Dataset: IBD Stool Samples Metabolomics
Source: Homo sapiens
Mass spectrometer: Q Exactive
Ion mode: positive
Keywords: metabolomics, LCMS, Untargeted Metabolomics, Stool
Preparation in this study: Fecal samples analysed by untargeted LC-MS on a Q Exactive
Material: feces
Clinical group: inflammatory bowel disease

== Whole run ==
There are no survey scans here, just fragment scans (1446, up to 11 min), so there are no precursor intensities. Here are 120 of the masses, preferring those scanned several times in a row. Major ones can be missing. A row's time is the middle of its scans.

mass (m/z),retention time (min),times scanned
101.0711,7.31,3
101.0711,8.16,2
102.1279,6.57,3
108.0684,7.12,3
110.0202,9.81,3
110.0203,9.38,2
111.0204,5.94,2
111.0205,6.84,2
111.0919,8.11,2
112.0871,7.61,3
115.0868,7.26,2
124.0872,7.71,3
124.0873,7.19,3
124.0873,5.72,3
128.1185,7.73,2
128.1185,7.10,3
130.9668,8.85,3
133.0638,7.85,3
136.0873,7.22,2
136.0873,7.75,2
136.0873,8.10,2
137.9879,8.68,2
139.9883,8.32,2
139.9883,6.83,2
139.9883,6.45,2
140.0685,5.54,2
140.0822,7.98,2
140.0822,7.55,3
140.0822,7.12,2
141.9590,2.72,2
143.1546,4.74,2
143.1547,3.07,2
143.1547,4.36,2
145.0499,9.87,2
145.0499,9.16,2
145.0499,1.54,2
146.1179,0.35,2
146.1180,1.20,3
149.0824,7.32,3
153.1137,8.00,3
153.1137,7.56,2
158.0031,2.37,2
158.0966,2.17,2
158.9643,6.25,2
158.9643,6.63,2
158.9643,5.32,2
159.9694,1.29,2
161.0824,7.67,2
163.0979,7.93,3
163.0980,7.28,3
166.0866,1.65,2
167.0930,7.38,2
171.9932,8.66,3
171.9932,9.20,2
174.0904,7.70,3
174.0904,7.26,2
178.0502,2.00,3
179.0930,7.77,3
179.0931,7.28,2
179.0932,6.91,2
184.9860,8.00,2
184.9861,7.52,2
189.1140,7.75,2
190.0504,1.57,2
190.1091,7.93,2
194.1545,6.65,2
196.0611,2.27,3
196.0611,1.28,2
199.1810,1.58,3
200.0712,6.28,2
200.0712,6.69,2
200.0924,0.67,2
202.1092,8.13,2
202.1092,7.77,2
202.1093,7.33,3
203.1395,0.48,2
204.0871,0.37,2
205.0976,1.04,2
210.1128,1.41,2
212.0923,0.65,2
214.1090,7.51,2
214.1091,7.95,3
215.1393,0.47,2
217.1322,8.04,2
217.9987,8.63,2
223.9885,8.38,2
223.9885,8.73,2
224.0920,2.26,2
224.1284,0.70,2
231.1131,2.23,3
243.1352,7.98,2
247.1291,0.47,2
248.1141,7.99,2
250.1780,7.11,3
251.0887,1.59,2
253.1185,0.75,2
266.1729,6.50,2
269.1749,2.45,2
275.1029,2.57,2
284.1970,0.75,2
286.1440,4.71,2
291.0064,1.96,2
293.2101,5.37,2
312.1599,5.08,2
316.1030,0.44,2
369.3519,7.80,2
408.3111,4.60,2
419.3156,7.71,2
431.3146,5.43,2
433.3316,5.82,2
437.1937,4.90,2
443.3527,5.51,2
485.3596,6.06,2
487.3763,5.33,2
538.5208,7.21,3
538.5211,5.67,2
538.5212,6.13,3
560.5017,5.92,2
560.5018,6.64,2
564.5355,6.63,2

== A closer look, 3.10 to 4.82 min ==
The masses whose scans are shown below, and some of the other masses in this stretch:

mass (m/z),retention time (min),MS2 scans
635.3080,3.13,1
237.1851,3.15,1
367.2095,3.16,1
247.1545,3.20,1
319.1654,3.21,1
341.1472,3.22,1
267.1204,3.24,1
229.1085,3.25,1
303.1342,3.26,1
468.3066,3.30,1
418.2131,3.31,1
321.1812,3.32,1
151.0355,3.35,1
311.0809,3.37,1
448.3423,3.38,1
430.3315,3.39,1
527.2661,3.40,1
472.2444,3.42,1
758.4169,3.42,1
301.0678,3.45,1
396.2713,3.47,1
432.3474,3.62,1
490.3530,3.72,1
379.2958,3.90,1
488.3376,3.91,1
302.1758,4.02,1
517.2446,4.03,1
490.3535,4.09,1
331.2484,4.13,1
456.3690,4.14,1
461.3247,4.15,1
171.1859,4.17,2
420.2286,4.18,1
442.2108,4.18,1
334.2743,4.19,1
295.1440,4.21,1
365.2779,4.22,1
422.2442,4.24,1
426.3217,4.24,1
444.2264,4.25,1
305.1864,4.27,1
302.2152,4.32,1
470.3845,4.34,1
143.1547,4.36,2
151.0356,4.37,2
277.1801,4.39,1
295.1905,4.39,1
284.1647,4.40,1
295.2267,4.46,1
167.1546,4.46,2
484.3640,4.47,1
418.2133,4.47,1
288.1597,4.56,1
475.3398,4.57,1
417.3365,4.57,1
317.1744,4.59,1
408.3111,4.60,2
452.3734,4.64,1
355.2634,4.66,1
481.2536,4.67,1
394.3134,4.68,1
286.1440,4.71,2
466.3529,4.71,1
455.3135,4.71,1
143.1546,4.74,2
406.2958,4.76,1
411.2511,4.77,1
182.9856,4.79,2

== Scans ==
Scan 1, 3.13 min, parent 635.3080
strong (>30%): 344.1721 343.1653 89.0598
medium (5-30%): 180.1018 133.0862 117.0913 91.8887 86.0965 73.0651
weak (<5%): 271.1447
Fragments with one fitting formula: 133.0862 C6H13O3+, 117.0913 C6H13O2+, 89.0598 C4H9O2+, 86.0965 C5H12N+, 73.0651 C4H9O+.

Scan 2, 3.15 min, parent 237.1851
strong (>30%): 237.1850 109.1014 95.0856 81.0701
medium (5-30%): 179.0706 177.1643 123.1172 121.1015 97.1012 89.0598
Ion formula C15H25O2+; adduct and structure open.
Annotated peaks:
m/z 81.0701 C6H9+
m/z 95.0856 C7H11+
m/z 97.1012 C7H13+
m/z 109.1014 C8H13+
m/z 121.1015 C9H13+
m/z 123.1172 C9H15+
m/z 177.1643 C13H21+ loss of C2H4O2
m/z 237.1850 C15H25O2+ precursor

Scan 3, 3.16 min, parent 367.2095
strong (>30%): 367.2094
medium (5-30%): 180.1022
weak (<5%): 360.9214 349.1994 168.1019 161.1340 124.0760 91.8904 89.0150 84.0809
Neutral losses: H2O to 349.1994. Fragments with one fitting formula: 124.0760 C7H10NO+, 84.0809 C5H10N+.

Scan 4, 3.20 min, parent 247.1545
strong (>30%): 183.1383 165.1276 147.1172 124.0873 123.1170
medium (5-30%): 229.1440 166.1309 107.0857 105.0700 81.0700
Likely formula C12H22O5 ([M+H]+, ion C12H23O5+).
Annotated peaks:
m/z 81.0700 C6H9+
m/z 105.0700 C8H9+
m/z 107.0857 C8H11+
m/z 123.1170 C9H15+
m/z 147.1172 C11H15+
m/z 165.1276 C11H17O+
m/z 183.1383 C11H19O2+ loss of CH2O2 + H2O
m/z 229.1440 C12H21O4+ loss of H2O
Ranked candidates for C12H22O5 [M+H]+:
10% 3-hydroxydodecanedioic acid, O=C(O)CCCCCCCCC(O)CC(=O)O
4% 5-hydroxydodecanedioic acid, O=C(O)CCCCCCC(O)CCCC(=O)O
4% 2-hydroxydodecanedioic acid, O=C(O)CCCCCCCCCC(O)C(=O)O
82% other

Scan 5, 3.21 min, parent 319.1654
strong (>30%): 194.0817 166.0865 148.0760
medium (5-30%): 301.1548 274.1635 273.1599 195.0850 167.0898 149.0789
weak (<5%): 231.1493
Likely formula C17H22N2O4 ([M+H]+, ion C17H23N2O4+).
Annotated peaks:
m/z 148.0760 C9H10NO+
m/z 166.0865 C9H12NO2+
m/z 194.0817 C10H12NO3+
m/z 231.1493 C14H19N2O+ loss of C3H4O3
m/z 273.1599 C16H21N2O2+ loss of CH2O2
m/z 301.1548 C17H21N2O3+ loss of H2O

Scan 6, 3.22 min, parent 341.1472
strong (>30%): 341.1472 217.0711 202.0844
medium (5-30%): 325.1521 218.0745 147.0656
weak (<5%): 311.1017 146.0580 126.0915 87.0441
Comes out with scan 5, and together they fit one molecule, C17H22N2O4, as [M+H]+ there and [M+Na]+ here. The ion is then C17H22N2NaO4+.
Annotated peaks:
m/z 87.0441 C4H7O2+
m/z 126.0915 C7H12NO+
m/z 146.0580 C7H9NNaO+
m/z 147.0656 C6H11O4+
m/z 202.0844 C10H13NNaO2+
m/z 217.0711 C10H12NNaO3+•
m/z 311.1017 C15H16N2NaO4+ loss of C2H6
m/z 341.1472 C17H22N2NaO4+ precursor

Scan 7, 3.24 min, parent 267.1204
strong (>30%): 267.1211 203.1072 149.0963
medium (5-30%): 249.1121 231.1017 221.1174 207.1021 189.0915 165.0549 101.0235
Tentative composition C12H20NaO5+. Another ion of the same compound would help confirm this.
Annotated peaks:
m/z 101.0235 C4H5O3+
m/z 149.0963 C10H13O+
m/z 165.0549 C9H9O3+
m/z 189.0915 C12H13O2+
m/z 207.1021 C12H15O3+
m/z 267.1211 C12H20NaO5+ precursor

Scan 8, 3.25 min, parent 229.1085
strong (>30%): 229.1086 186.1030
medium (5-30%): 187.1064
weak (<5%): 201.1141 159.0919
Likely formula C12H12N4O ([M+H]+, ion C12H13N4O+).
Annotated peaks:
m/z 159.0919 C10H11N2+ loss of C2H2N2O
m/z 186.1030 C11H12N3+ loss of HNCO
m/z 201.1141 C11H13N4+ loss of CO
m/z 229.1086 C12H13N4O+ precursor
Ranked candidates for C12H12N4O [M+H]+:
39% CC1(C)CC2(C)OC(=N)C1(C#N)C2(C#N)C#N
61% other

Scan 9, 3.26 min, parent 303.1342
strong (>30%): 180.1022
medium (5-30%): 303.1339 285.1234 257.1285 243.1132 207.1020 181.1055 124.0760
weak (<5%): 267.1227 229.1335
Likely formula C16H18N2O4 ([M+H]+, ion C16H19N2O4+).
Annotated peaks:
m/z 124.0760 C7H10NO+
m/z 180.1022 C10H14NO2+
m/z 207.1020 C12H15O3+ loss of C4H4N2O
m/z 229.1335 C14H17N2O+ loss of C2H2O3
m/z 243.1132 C14H15N2O2+ loss of C2H4O2
m/z 257.1285 C15H17N2O2+ loss of CH2O2
m/z 285.1234 C16H17N2O3+ loss of H2O
m/z 303.1339 C16H19N2O4+ precursor
Ranked candidates for C16H18N2O4 [M+H]+:
17% C=CC1=C(C)C(=CC2=C(C)C(CCC(=O)O)C(=O)N2)NC1=O
83% other

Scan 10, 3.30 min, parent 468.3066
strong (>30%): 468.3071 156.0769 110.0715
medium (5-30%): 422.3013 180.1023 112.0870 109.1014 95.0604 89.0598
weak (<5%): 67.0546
Likely formula C24H41N3O6 ([M+H]+, ion C24H42N3O6+).
Annotated peaks:
m/z 67.0546 C5H7+
m/z 95.0604 C5H7N2+
m/z 109.1014 C8H13+
m/z 110.0715 C5H8N3+
m/z 112.0870 C5H10N3+
m/z 156.0769 C6H10N3O2+
m/z 180.1023 C10H14NO2+
m/z 422.3013 C23H40N3O4+ loss of CH2O2
m/z 468.3071 C24H42N3O6+ precursor

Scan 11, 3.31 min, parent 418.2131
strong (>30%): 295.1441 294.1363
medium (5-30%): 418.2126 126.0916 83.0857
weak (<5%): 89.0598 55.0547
Candidate ion formulas, none certain: C25H28N3O3+, score 0.89. If right, neutral C25H27N3O3, [M+H]+. If C25H28N3O3+: fragments: 295.1441 C18H19N2O2+, 126.0916 C7H12NO+, 83.0857 C6H11+.

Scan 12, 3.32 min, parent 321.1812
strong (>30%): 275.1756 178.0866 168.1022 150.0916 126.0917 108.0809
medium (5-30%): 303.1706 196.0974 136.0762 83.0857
Likely formula C17H24N2O4 ([M+H]+, ion C17H25N2O4+).
Annotated peaks:
m/z 83.0857 C6H11+
m/z 108.0809 C7H10N+
m/z 126.0917 C7H12NO+
m/z 136.0762 C8H10NO+
m/z 150.0916 C9H12NO+
m/z 168.1022 C9H14NO2+
m/z 178.0866 C10H12NO2+
m/z 196.0974 C10H14NO3+
m/z 275.1756 C16H23N2O2+ loss of CH2O2
m/z 303.1706 C17H23N2O3+ loss of H2O

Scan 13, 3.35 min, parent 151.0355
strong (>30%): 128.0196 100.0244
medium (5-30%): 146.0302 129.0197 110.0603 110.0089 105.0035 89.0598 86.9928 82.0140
Likely magnesium adduct ion: MgC5H7N2O2+.

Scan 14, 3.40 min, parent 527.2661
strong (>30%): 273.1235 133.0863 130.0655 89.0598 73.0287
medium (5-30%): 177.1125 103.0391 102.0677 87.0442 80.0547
Fragments with one fitting formula: 133.0863 C6H13O3+, 130.0655 C9H8N+, 103.0391 C4H7O3+, 89.0598 C4H9O2+, 87.0442 C4H7O2+, 73.0287 C3H5O2+.

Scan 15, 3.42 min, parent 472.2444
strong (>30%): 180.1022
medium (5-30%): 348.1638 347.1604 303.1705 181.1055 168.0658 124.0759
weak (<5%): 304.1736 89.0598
Tentative composition C25H34N3O6+. A better scan would help confirm this.
Annotated peaks:
m/z 124.0759 C7H10NO+
m/z 168.0658 C8H10NO3+
m/z 180.1022 C10H14NO2+
m/z 303.1705 C17H23N2O3+
m/z 347.1604 C18H23N2O5+

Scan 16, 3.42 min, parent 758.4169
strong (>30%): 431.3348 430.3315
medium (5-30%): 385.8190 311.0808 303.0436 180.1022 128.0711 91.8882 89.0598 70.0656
Fragments with one fitting formula: 128.0711 C6H10NO2+, 89.0598 C4H9O2+, 70.0656 C4H8N+.

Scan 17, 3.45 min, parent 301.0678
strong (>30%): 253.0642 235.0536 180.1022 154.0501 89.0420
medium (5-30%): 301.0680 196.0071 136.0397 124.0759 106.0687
Likely formula C12H16N2O3S2 ([M+H]+, ion C12H17N2O3S2+).
Annotated peaks:
m/z 89.0420 C4H9S+
m/z 106.0687 C4H12NS+
m/z 124.0759 C7H10NO+
m/z 136.0397 C7H6NO2+
m/z 154.0501 C7H8NO3+
m/z 180.1022 C10H14NO2+
m/z 196.0071 C8H6NO3S+
m/z 235.0536 C11H11N2O2S+
m/z 253.0642 C11H13N2O3S+ loss of CH4S
m/z 301.0680 C12H17N2O3S2+ precursor

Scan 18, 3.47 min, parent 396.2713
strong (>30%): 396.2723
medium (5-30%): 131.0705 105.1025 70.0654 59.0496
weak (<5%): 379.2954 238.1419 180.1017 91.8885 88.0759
Fragments with one fitting formula: 131.0705 C6H11O3+, 105.1025 C4H13N2O+, 88.0759 C4H10NO+, 70.0654 C4H8N+, 59.0496 C3H7O+.

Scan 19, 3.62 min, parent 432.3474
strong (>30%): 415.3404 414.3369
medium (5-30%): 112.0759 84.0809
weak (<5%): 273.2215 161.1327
Tentatively CC1CNC2C(C)C3C(CC4C5CCC6CC(O)CCC6(C)C5CCC43C)OC2(O)C1 or a related isomer (C27H45NO3, [M+H]+).
Annotated peaks:
m/z 84.0809 C5H10N+
m/z 112.0759 C6H10NO+
m/z 414.3369 C27H44NO2+ loss of H2O
Ranked candidates for C27H45NO3 [M+H]+:
35% CC1CNC2C(C)C3C(CC4C5CCC6CC(O)CCC6(C)C5CCC43C)OC2(O)C1
6% CC1CNC2(CC1O)OC1CC3C4CCC5CC(O)CCC5(C)C4CCC3(C)C1C2C
3% Peimine, CC1CCC2N(C1)CC1C3CC4C(CC(O)C5CC(O)CCC54C)C3CCC1C2(C)O
56% other

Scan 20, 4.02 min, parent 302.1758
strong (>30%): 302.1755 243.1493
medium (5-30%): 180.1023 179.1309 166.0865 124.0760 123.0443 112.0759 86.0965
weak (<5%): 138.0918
Likely formula C18H23NO3 ([M+H]+, ion C18H24NO3+).
Annotated peaks:
m/z 86.0965 C5H12N+
m/z 112.0759 C6H10NO+
m/z 123.0443 C7H7O2+
m/z 124.0760 C7H10NO+
m/z 138.0918 C8H12NO+
m/z 166.0865 C9H12NO2+
m/z 179.1309 C11H17NO+•
m/z 180.1023 C10H14NO2+
m/z 302.1755 C18H24NO3+ precursor
Ranked candidates for C18H23NO3 [M+H]+:
17% O=C(C=CC=CCCc1ccc(O)c(O)c1)N1CCCCC1 (in silico)
83% other

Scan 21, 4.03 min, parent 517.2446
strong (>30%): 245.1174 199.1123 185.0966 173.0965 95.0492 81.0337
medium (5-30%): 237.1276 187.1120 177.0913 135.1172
Likely formula C28H36O9 ([M+H]+, ion C28H37O9+).
Annotated peaks:
m/z 81.0337 C5H5O+
m/z 95.0492 C6H7O+
m/z 135.1172 C10H15+
m/z 173.0965 C12H13O+
m/z 177.0913 C11H13O2+
m/z 185.0966 C13H13O+
m/z 187.1120 C13H15O+
m/z 199.1123 C14H15O+
m/z 237.1276 C17H17O+
m/z 245.1174 C15H17O3+

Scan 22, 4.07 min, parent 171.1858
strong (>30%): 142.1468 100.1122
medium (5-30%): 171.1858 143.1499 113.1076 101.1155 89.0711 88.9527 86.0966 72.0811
Likely formula C10H22N2 ([M+H]+, ion C10H23N2+).
Annotated peaks:
m/z 72.0811 C4H10N+ loss of C6H13N
m/z 86.0966 C5H12N+ loss of C5H11N
m/z 100.1122 C6H14N+ loss of C4H9N
m/z 113.1076 C6H13N2+ loss of C4H10
m/z 171.1858 C10H23N2+ precursor
Ranked candidates for C10H22N2 [M+H]+:
17% N,N,N',N'-tetraethylethene-1,2-diamine, CCN(C=CN(CC)CC)CC
83% other

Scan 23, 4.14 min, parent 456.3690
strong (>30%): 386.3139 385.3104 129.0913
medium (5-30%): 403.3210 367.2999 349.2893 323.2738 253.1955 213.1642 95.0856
Tentatively CC(O)C(O)CCC(C)C1CCC2C3C(O)CC4CC(O)CCC4(C)C3CC(O)C12C or a related isomer (C26H46O5, [M+NH4]+). Class: Steroids and steroid derivatives.
Annotated peaks:
m/z 95.0856 C7H11+
m/z 129.0913 C7H13O2+
m/z 213.1642 C16H21+
m/z 323.2738 C24H35+
m/z 367.2999 C26H39O+
m/z 385.3104 C26H41O2+
m/z 403.3210 C26H43O3+ loss of 2 H2O + NH3
Ranked candidates for C26H46O5 [M+NH4]+:
22% CC(O)C(O)CCC(C)C1CCC2C3C(O)CC4CC(O)CCC4(C)C3CC(O)C12C
13% CC(CCC(O)CCO)C1CCC2C3C(O)CC4CC(O)CCC4(C)C3CC(O)C12C
65% other

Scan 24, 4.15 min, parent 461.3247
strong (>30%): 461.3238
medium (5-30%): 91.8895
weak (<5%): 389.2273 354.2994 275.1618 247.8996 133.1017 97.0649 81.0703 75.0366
Elutes with scan 23, and the two masses fit one molecule, C26H46O5, as [M+NH4]+ there and [M+Na]+ here. From this scan alone: Fragments with one fitting formula: 133.1017 C10H13+, 97.0649 C6H9O+, 81.0703 C6H9+.

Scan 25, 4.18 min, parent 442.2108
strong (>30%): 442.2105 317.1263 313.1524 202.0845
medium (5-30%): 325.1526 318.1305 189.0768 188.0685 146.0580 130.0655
Likely formula C25H29N3O3 ([M+Na]+, ion C25H29N3NaO3+).
Annotated peaks:
m/z 130.0655 C9H8N+
m/z 146.0580 C7H9NNaO+
m/z 188.0685 C9H11NNaO2+
m/z 189.0768 C9H12NNaO2+•
m/z 202.0845 C10H13NNaO2+
m/z 313.1524 C16H22N2NaO3+
m/z 317.1263 C18H18N2NaO2+
m/z 325.1526 C17H22N2NaO3+
m/z 442.2105 C25H29N3NaO3+ precursor

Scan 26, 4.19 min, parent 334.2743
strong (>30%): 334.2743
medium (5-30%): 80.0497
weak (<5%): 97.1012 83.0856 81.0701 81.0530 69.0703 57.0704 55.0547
[M]+ of C21H36NO2; probably 16-pyridin-1-ium-1-ylhexadecanoic acid, O=C(O)CCCCCCCCCCCCCCC[n+]1ccccc1 or a near isomer.
Annotated peaks:
m/z 69.0703 C5H9+
m/z 80.0497 C5H6N+
m/z 83.0856 C6H11+
m/z 334.2743 C21H36NO2+ precursor

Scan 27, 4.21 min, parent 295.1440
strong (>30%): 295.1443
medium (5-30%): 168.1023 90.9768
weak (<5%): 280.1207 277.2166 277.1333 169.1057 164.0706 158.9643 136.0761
Neutral losses: H2O to 277.1333. Fragments with one fitting formula: 168.1023 C9H14NO2+, 136.0761 C8H10NO+.

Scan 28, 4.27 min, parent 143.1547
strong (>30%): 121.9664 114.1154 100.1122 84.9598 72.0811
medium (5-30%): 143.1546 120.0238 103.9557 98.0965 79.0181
Likely formula C8H18N2 ([M+H]+, ion C8H19N2+).
Annotated peaks:
m/z 72.0811 C4H10N+ loss of C4H9N
m/z 98.0965 C6H12N+ loss of C2H7N
m/z 100.1122 C6H14N+ loss of C2H5N
m/z 143.1546 C8H19N2+ precursor

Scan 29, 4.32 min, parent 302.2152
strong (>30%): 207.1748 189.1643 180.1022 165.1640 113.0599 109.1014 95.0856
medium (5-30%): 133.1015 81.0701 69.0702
Tentative composition C16H32NO2S+. A better scan would help confirm this.
Annotated peaks:
m/z 69.0702 C5H9+
m/z 81.0701 C6H9+
m/z 95.0856 C7H11+
m/z 109.1014 C8H13+
m/z 113.0599 C6H9O2+
m/z 133.1015 C10H13+
m/z 165.1640 C12H21+
m/z 189.1643 C14H21+
m/z 207.1748 C14H23O+

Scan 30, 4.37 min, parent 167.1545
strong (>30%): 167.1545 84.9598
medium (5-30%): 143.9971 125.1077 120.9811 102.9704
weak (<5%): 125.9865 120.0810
Tentative composition C10H19N2+. The call may need more than this one scan. Some main peaks are unassigned, so the spectrum may be mixed.

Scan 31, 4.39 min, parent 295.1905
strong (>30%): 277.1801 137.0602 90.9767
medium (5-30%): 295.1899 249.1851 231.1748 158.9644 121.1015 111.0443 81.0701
Likely formula C17H26O4 ([M+H]+, ion C17H27O4+).
Annotated peaks:
m/z 81.0701 C6H9+
m/z 111.0443 C6H7O2+
m/z 121.1015 C9H13+
m/z 137.0602 C8H9O2+
m/z 231.1748 C16H23O+ loss of CH2O2 + H2O
m/z 249.1851 C16H25O2+ loss of CH2O2
m/z 277.1801 C17H25O3+ loss of H2O
m/z 295.1899 C17H27O4+ precursor

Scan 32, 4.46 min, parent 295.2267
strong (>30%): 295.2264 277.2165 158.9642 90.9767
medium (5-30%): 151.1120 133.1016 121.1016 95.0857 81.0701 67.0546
Likely formula C18H30O3 ([M+H]+, ion C18H31O3+).
Annotated peaks:
m/z 67.0546 C5H7+
m/z 81.0701 C6H9+
m/z 95.0857 C7H11+
m/z 121.1016 C9H13+
m/z 133.1016 C10H13+
m/z 151.1120 C10H15O+
m/z 277.2165 C18H29O2+ loss of H2O
m/z 295.2264 C18H31O3+ precursor

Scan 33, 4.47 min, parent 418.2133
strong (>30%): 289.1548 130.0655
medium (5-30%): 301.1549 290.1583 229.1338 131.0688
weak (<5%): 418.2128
Likely formula C25H27N3O3 ([M+H]+, ion C25H28N3O3+).
Annotated peaks:
m/z 130.0655 C9H8N+
m/z 229.1338 C14H17N2O+
m/z 289.1548 C16H21N2O3+
m/z 301.1549 C17H21N2O3+
m/z 418.2128 C25H28N3O3+ precursor

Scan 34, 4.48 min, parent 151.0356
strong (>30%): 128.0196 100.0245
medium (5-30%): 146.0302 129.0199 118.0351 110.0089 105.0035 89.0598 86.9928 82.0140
Likely magnesium adduct ion: MgC5H7N2O2+.

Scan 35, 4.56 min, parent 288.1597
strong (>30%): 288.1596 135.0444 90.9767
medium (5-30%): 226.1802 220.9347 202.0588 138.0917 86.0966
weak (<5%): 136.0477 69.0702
Likely Piperanine, O=C(C=CCCc1ccc2c(c1)OCO2)N1CCCCC1 (C17H21NO3, [M+H]+).

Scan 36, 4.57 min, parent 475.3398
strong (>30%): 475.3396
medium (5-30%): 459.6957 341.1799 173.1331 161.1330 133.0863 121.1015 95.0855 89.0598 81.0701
Tentatively 5b-Cholestane-3a,7a,12a,23R,25-pentol, CC(CC(O)CC(C)(C)O)C1CCC2C3C(O)CC4CC(O)CCC4(C)C3CC(O)C12C or a related isomer (C27H48O5, [M+Na]+). Another ion of the same compound would help confirm this.
Annotated peaks:
m/z 81.0701 C6H9+
m/z 95.0855 C7H11+
m/z 121.1015 C9H13+
m/z 161.1330 C12H17+
m/z 173.1331 C13H17+
m/z 475.3396 C27H48NaO5+ precursor

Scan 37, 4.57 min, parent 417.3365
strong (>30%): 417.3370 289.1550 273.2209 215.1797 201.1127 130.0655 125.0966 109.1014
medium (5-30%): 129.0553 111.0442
Ion formula C27H45O3+; adduct and structure open. A better scan would help confirm this.
Annotated peaks:
m/z 109.1014 C8H13+
m/z 111.0442 C6H7O2+
m/z 125.0966 C8H13O+
m/z 129.0553 C6H9O3+
m/z 215.1797 C16H23+
m/z 273.2209 C19H29O+
m/z 417.3370 C27H45O3+ precursor
Ranked candidates for C27H44O3 [M+H]+:
9% Tigogenin, CC1CCC2(OC1)OC1CC3C4CCC5CC(O)CCC5(C)C4CCC3(C)C1C2C
7% CC1=C(CCC(C)CO)OC2CC3C4CCC5CC(O)CCC5(C)C4CCC3(C)C12
84% other

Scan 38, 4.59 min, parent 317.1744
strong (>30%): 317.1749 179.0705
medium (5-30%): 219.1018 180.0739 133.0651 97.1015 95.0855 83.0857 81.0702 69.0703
Likely formula C19H24O4 ([M+H]+, ion C19H25O4+).
Annotated peaks:
m/z 69.0703 C5H9+
m/z 81.0702 C6H9+
m/z 83.0857 C6H11+
m/z 95.0855 C7H11+
m/z 97.1015 C7H13+
m/z 133.0651 C9H9O+
m/z 179.0705 C10H11O3+
m/z 219.1018 C13H15O3+ loss of C6H10O
m/z 317.1749 C19H25O4+ precursor

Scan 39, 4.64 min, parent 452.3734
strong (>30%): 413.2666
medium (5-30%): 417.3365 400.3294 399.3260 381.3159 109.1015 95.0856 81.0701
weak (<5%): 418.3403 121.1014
Tentative composition C27H50NO4+. Some main peaks are unassigned, so the spectrum may be mixed.

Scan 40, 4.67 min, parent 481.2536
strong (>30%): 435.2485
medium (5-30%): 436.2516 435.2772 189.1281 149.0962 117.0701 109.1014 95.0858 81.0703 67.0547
Neutral losses: CH2O2 to 435.2485. Fragments with one fitting formula: 149.0962 C10H13O+, 117.0701 C9H9+, 109.1014 C8H13+, 95.0858 C7H11+, 81.0703 C6H9+, 67.0547 C5H7+. Candidate ion formulas, none certain: C28H37N2O3S+, score 0.18.

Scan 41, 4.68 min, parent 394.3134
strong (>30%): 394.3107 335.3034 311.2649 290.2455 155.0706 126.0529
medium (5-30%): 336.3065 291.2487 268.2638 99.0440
Fragments with one fitting formula: 155.0706 C8H11O3+, 99.0440 C5H7O2+.

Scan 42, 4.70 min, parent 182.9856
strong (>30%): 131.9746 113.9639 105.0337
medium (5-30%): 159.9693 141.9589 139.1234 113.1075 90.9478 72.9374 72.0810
Likely inorganic or metal-containing ion.

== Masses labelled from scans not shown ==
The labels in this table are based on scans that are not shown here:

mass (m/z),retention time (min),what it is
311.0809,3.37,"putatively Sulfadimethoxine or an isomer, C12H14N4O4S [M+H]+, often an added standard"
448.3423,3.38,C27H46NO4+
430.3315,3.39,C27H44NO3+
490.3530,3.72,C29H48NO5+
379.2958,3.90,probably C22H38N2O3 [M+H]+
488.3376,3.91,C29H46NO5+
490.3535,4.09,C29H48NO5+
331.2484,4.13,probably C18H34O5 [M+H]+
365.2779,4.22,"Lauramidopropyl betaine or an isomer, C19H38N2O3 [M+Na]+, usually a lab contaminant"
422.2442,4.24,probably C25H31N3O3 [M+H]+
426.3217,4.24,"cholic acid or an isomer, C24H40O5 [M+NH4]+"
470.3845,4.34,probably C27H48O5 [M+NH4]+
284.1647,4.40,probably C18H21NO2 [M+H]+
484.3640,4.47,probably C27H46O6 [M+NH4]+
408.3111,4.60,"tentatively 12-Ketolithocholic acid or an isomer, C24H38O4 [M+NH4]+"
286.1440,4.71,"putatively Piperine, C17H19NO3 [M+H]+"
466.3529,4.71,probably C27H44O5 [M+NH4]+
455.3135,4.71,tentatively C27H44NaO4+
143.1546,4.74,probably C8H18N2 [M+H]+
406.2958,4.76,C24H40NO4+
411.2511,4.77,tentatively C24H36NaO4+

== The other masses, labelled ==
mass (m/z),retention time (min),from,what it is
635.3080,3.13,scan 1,no label
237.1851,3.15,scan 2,C15H25O2+
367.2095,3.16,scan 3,no label
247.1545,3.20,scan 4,probably C12H22O5 [M+H]+
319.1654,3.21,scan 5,probably C17H22N2O4 [M+H]+
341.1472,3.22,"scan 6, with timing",probably [M+Na]+ of the molecule that gives 319.1654 (C17H22N2O4)
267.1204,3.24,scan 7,tentatively C12H20NaO5+
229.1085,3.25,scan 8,probably C12H12N4O [M+H]+
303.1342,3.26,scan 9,probably C16H18N2O4 [M+H]+
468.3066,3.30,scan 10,probably C24H41N3O6 [M+H]+
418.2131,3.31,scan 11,no label
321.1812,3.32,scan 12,probably C17H24N2O4 [M+H]+
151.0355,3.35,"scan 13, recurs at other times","probably a magnesium adduct ion (perhaps background, or a peak's tail)"
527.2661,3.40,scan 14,no label
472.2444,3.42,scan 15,tentatively C25H34N3O6+
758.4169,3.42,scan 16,no label
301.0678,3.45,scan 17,probably C12H16N2O3S2 [M+H]+
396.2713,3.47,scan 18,no label
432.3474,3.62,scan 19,"tentatively CC1CNC2C(C)C3C(CC4C5CCC6CC(O)CCC6(C)C5CCC43C)OC2(O)C1 or an isomer, C27H45NO3 [M+H]+"
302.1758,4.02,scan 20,probably C18H23NO3 [M+H]+
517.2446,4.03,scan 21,probably C28H36O9 [M+H]+
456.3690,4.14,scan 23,"tentatively CC(O)C(O)CCC(C)C1CCC2C3C(O)CC4CC(O)CCC4(C)C3CC(O)C12C or an isomer, C26H46O5 [M+NH4]+"
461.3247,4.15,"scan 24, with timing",probably [M+Na]+ of the molecule that gives 456.3690 (C26H46O5)
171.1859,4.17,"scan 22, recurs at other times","probably C10H22N2 [M+H]+ (perhaps background, or a peak's tail)"
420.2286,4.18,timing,probably [M+H]+ of the molecule that gives 442.2108 (C25H29N3O3)
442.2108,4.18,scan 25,probably C25H29N3O3 [M+Na]+
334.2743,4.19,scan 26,"likely 16-pyridin-1-ium-1-ylhexadecanoic acid or an isomer, C21H36NO2 [M]+"
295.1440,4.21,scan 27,no label
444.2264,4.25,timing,probably [M+Na]+ of the molecule that gives 422.2442 (C25H31N3O3)
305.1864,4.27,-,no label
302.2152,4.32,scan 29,tentatively C16H32NO2S+
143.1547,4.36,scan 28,probably C8H18N2 [M+H]+
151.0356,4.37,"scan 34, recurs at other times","probably a magnesium adduct ion (perhaps background, or a peak's tail)"
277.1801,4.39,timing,probably [M+H-H2O]+ of the molecule that gives 295.1905 (C17H26O4)
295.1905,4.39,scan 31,probably C17H26O4 [M+H]+
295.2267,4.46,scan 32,probably C18H30O3 [M+H]+
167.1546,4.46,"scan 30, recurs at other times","tentatively C10H19N2+ (the spectrum may be mixed) (perhaps background, or a peak's tail)"
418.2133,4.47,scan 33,probably C25H27N3O3 [M+H]+
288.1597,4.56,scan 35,"likely Piperanine, C17H21NO3 [M+H]+"
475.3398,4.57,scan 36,"tentatively 5b-Cholestane-3a,7a,12a,23R,25-pentol or an isomer, C27H48O5 [M+Na]+"
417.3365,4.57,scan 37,probably C27H45O3+
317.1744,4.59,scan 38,probably C19H24O4 [M+H]+
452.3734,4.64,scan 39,tentatively C27H50NO4+ (the spectrum may be mixed)
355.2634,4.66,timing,probably [M+H-2H2O]+ of the molecule that gives 408.3111 (tentatively 12-Ketolithocholic acid or an isomer)
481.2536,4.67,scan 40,no label
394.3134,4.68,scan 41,no label
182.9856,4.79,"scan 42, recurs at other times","probably an inorganic or metal-containing ion (perhaps background, or a peak's tail)"

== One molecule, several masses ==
- At 3.21 min, 2 masses probably come from one molecule, C17H22N2O4: 319.1654 [M+H]+ and 341.1472 [M+Na]+.
- At 4.14 min, 2 masses probably come from one molecule, tentatively CC(O)C(O)CCC(C)C1CCC2C3C(O)CC4CC(O)CCC4(C)C3CC(O)C12C or an isomer (C26H46O5): 456.3690 [M+NH4]+ and 461.3247 [M+Na]+.
- At 4.18 min, 2 masses probably come from one molecule, C25H29N3O3: 442.2108 [M+Na]+ and 420.2286 [M+H]+.
- At 4.24 min, 2 masses probably come from one molecule, C25H31N3O3: 422.2442 [M+H]+ and 444.2264 [M+Na]+.
- At 4.39 min, 2 masses probably come from one molecule, C17H26O4: 295.1905 [M+H]+ and 277.1801 [M+H-H2O]+.
- At 4.60 min, 2 masses probably come from one molecule, tentatively 12-Ketolithocholic acid or an isomer (C24H38O4): 408.3111 [M+NH4]+ and 355.2634 [M+H-2H2O]+.